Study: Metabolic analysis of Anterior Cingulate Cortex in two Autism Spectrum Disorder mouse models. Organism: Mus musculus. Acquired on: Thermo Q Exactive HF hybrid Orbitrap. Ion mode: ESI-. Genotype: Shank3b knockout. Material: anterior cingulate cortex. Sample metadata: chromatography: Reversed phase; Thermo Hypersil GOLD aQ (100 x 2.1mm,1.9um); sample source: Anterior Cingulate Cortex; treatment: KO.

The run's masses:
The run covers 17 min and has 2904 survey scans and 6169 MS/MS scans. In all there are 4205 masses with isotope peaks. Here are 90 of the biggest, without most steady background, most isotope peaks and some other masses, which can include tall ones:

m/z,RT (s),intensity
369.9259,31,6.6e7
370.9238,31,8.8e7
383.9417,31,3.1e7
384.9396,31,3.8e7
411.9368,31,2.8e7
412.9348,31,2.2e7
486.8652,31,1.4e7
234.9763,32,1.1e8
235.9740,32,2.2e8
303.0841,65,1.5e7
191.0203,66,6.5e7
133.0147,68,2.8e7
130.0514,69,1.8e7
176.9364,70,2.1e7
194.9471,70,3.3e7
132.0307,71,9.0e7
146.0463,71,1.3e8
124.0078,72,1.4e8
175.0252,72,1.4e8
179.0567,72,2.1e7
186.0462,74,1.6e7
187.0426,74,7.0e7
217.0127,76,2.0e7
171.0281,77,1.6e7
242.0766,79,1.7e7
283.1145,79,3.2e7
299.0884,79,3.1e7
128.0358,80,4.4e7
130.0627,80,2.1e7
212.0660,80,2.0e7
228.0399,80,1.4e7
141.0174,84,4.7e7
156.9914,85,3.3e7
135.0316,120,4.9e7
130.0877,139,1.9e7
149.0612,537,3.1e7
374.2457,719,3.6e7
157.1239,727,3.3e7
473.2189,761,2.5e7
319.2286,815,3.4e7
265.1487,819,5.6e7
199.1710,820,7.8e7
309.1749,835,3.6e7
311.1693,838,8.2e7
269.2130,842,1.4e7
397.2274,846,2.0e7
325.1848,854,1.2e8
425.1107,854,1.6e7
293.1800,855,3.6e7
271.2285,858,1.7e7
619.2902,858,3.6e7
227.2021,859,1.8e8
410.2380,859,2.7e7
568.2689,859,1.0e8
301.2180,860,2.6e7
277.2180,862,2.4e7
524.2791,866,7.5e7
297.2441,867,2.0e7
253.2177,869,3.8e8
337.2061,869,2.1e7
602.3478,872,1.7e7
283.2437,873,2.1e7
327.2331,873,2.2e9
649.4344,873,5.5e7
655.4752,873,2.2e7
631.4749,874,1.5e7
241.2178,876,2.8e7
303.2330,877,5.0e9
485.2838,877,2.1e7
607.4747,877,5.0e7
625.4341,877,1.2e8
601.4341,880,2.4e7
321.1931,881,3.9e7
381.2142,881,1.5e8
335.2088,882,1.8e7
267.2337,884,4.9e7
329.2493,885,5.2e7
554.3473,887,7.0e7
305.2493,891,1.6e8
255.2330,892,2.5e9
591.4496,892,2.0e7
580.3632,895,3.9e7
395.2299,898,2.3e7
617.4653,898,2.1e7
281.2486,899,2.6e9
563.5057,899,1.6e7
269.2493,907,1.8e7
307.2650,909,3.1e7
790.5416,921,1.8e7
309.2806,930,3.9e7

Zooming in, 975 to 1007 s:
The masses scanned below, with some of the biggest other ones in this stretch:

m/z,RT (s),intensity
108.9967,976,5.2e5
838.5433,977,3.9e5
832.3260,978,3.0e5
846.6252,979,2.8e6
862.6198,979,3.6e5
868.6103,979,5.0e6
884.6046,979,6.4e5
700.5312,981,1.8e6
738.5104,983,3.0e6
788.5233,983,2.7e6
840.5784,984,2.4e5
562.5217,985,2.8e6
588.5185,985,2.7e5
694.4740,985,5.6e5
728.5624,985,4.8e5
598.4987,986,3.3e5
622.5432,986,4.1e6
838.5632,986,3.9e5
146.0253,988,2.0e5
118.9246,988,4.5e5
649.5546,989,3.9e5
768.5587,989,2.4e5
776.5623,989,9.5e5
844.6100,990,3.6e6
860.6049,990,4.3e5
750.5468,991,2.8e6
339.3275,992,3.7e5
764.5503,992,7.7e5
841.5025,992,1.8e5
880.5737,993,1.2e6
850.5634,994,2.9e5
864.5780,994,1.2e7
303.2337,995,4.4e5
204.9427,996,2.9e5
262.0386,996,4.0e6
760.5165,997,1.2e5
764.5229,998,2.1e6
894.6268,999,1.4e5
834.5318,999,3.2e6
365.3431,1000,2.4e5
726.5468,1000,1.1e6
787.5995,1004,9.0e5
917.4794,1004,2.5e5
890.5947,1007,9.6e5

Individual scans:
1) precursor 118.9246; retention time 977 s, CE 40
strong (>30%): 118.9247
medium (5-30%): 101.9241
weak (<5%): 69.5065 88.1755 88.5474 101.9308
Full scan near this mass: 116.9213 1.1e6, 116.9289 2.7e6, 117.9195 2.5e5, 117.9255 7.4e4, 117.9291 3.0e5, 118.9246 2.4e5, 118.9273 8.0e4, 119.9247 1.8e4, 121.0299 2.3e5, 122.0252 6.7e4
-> Reads as inorganic or metal-containing ion. This scan alone may not settle the call.

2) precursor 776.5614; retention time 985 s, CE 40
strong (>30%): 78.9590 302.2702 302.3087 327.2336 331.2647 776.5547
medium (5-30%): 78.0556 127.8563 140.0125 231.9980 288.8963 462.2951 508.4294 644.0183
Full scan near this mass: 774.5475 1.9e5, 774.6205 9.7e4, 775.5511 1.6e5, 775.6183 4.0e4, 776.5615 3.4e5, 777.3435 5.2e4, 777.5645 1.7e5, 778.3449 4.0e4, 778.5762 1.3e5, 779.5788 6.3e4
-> Probably PE O-40:6, C45H80NO7P, as [M-H]-.
Annotated peaks: 78.0556 C2H8NO2-; 78.9590 O3P-; 140.0125 C2H7NO4P-; 302.2702 C17H36NO3-; 327.2336 C22H31O2-; 331.2647 C22H35O2-; 776.5547 C45H79NO7P- precursor

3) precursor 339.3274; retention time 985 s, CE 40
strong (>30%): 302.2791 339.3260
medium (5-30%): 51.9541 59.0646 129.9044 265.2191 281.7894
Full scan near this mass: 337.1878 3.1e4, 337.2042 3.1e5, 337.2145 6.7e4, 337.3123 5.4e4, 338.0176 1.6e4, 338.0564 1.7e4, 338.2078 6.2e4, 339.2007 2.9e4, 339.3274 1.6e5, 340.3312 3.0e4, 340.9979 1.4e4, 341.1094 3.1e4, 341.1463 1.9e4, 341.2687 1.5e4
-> Best ion formula, uncertain: C22H43O2-.

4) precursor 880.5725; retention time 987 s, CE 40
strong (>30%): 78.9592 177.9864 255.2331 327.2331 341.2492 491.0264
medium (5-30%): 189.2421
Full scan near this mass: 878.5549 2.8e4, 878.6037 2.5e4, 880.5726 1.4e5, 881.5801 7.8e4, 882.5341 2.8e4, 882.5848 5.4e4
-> Best ion formula, uncertain: C48H83NO11P-. This scan alone may not settle the call.
Annotated peaks: 78.9592 O3P-; 255.2331 C16H31O2-; 327.2331 C22H31O2-; 341.2492 C23H33O2-

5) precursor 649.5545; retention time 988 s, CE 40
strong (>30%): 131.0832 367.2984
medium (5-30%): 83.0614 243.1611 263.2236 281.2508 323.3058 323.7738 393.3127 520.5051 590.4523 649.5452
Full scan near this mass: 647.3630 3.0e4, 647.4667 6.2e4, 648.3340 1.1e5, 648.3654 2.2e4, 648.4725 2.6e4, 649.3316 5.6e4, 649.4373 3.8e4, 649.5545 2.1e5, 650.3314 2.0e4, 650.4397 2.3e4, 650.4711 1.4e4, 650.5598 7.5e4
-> C39H73N2O5-; most likely C39H74N2O5 as [M-H]-. No structure assigned. Likely class: Carboxylic acids and derivatives.
Annotated peaks: 83.0614 C4H7N2-; 131.0832 C5H11N2O2-; 243.1611 C13H23O4-; 263.2236 C14H31O4-; 367.2984 C21H39N2O3-; 393.3127 C23H41N2O3-

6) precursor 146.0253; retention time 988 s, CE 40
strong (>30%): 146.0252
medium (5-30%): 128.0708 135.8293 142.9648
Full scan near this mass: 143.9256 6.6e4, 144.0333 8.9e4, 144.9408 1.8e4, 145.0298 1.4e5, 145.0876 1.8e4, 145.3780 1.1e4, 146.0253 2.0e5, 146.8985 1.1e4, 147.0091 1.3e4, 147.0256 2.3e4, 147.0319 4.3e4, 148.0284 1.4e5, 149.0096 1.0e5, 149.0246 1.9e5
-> C8H4NO2-; most likely C8H5NO2 as [M-H]-. No structure assigned.

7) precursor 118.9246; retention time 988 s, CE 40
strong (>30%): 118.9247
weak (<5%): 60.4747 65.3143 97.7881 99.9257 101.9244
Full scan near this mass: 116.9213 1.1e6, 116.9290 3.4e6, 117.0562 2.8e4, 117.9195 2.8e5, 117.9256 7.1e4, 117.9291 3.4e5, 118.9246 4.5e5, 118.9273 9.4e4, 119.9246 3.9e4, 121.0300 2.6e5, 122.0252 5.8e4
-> Reads as inorganic or metal-containing ion. This scan alone may not settle the call.

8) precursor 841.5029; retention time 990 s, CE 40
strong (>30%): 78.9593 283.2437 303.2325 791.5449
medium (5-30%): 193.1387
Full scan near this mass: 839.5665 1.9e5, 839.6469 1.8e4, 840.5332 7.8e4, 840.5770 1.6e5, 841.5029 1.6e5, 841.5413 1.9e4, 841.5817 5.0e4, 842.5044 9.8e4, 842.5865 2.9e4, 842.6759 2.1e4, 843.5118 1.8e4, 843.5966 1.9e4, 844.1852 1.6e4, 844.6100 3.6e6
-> Best ion formula, uncertain: C48H74O10P-.

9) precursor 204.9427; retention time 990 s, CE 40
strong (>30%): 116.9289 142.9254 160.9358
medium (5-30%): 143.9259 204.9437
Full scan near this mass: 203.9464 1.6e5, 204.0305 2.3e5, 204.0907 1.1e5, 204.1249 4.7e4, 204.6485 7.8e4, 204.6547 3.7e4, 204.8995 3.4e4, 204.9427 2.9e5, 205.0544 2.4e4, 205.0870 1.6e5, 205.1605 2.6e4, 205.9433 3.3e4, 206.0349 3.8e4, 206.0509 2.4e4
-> Reads as inorganic or metal-containing ion. The spectrum may be mixed.

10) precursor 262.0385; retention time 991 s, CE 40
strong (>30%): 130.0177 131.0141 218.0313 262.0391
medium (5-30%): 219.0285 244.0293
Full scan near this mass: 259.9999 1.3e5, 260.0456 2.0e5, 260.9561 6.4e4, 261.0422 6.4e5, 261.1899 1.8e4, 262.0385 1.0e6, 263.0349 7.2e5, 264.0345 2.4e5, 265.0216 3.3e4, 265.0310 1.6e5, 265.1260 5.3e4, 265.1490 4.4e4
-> Reads as metal adduct ion.

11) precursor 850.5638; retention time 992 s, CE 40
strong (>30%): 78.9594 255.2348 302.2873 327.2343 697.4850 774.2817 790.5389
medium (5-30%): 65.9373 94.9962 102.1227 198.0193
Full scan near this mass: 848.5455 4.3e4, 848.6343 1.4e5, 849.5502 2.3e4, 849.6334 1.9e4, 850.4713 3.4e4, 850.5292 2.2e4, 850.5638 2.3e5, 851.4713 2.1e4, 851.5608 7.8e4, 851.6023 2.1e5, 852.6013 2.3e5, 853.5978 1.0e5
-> The fragments point to phosphatidylcholine: PC 16:0_22:6, C46H80NO8P, [M+HCOO]-.
Annotated peaks: 78.9594 O3P-; 302.2873 C21H36N-; 327.2343 C22H31O2-; 790.5389 C45H77NO8P- loss of C2H4O2

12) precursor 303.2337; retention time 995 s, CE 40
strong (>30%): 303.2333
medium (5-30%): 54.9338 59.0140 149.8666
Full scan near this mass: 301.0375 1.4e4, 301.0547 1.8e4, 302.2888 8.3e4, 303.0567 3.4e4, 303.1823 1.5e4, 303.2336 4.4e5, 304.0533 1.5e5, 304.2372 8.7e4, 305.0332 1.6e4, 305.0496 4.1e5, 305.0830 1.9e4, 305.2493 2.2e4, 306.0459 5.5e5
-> The ion is C20H31O2-. May be an in-source fragment.

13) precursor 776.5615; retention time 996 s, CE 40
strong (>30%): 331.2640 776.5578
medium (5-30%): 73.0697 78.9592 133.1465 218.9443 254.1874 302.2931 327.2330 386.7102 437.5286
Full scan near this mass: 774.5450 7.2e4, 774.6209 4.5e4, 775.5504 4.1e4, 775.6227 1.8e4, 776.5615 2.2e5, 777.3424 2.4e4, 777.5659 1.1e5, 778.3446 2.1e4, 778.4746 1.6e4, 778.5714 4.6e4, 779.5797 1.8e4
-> Best ion formula, uncertain: C45H79NO7P-.

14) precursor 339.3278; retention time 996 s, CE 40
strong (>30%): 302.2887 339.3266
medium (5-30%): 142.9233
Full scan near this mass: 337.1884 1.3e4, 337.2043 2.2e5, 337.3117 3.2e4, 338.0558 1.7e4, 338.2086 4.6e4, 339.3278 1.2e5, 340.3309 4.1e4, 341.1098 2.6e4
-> The ion is C22H43O2-. This scan alone may not settle the call.

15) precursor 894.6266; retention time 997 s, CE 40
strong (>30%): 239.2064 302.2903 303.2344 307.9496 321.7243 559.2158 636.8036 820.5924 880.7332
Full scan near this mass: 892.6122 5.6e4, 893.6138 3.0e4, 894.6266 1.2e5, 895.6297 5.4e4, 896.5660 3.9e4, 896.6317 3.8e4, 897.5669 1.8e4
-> Best ion formula, uncertain: C50H89NO10P-. Much of the strong signal is not assigned to this ion.

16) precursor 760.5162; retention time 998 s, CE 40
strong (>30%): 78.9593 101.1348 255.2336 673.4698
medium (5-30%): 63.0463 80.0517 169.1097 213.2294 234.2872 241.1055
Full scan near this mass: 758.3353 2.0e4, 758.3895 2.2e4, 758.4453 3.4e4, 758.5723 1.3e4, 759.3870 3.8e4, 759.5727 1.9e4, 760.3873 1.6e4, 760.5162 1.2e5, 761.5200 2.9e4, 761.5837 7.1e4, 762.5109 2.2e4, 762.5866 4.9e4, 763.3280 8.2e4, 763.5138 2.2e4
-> Best ion formula, uncertain: C40H75NO10P-. Likely class: Glycerophospholipids.
Annotated peaks: 63.0463 C2H7O2-; 78.9593 O3P-; 80.0517 C5H6N-; 101.1348 C7H17-; 255.2336 C16H31O2-

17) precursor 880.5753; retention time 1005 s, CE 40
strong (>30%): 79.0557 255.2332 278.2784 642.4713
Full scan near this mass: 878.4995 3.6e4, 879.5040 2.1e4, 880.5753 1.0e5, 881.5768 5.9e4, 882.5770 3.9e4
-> Best ion formula, uncertain: C48H83NO11P-. This scan alone may not settle the call.
Annotated peaks: 79.0557 C6H7-; 255.2332 C16H31O2-; 642.4713 C32H69NO9P-

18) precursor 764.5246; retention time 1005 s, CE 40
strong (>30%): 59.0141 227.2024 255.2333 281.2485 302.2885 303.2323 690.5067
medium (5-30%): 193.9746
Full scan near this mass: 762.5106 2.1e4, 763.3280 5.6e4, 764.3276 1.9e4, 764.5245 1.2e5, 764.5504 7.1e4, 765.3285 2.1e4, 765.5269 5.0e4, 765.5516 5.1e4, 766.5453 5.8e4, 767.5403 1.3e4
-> C43H75NO8P-; most likely C43H76NO8P as [M-H]-. No structure assigned.
Annotated peaks: 59.0141 C2H3O2-; 227.2024 C14H27O2-; 255.2333 C16H31O2-; 281.2485 C18H33O2-

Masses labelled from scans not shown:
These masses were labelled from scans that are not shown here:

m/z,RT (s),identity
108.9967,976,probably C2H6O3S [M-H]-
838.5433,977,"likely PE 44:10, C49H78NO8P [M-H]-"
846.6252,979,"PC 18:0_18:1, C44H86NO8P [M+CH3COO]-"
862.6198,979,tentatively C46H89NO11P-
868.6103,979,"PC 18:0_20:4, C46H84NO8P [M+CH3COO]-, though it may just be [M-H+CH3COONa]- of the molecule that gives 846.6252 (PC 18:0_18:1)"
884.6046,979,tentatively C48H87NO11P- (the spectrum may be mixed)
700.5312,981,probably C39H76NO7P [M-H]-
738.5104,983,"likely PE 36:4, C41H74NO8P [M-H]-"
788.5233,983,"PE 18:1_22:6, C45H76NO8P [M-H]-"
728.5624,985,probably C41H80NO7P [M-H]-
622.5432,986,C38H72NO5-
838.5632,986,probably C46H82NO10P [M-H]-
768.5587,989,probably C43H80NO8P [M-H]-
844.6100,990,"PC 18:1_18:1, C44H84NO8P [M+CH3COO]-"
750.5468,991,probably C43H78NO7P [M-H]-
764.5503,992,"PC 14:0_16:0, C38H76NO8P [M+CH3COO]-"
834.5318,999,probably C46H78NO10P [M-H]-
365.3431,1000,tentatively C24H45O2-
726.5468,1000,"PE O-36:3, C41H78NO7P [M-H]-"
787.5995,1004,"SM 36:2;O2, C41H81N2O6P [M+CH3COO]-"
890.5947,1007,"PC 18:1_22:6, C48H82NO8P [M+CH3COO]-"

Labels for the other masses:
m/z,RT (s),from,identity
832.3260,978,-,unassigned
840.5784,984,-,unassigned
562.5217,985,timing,probably [M-H]- of the molecule that gives 622.5432 (C36H69NO3)
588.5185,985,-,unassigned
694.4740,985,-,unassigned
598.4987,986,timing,probably [M+Cl]- of the molecule that gives 622.5432 (C36H69NO3)
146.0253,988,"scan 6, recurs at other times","probably C8H5NO2 [M-H]- (perhaps background, or a peak's tail)"
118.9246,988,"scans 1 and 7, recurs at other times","probably an inorganic or metal-containing ion (perhaps background, or a peak's tail)"
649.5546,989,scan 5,probably C39H74N2O5 [M-H]-
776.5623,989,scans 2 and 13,"likely PE O-40:6, C45H80NO7P [M-H]-"
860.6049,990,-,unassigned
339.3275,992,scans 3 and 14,tentatively C22H43O2-
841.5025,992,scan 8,tentatively C48H74O10P-
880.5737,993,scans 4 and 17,tentatively C48H83NO11P-
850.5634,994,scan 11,"PC 16:0_22:6, C46H80NO8P [M+HCOO]-"
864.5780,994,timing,probably [M+CH3COO]- of the molecule that gives 850.5634 (PC 16:0_22:6)
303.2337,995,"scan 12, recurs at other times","probably C20H31O2- (perhaps background, or a peak's tail)"
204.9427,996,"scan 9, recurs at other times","probably an inorganic or metal-containing ion (perhaps background, or a peak's tail)"
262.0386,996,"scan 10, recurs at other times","probably a metal adduct ion (perhaps background, or a peak's tail)"
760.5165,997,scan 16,tentatively C40H75NO10P-
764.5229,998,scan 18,probably C43H76NO8P [M-H]-
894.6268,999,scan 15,tentatively C50H89NO10P- (the spectrum may be mixed)
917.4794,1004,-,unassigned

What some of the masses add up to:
- At 986 s, 3 masses probably come from one molecule, C36H69NO3: 622.5432 [M+CH3COO]-, 562.5217 [M-H]- and 598.4987 [M+Cl]-.
- At 994 s, 2 masses probably come from one molecule, PC 16:0_22:6 (C46H80NO8P): 850.5634 [M+HCOO]- and 864.5780 [M+CH3COO]-.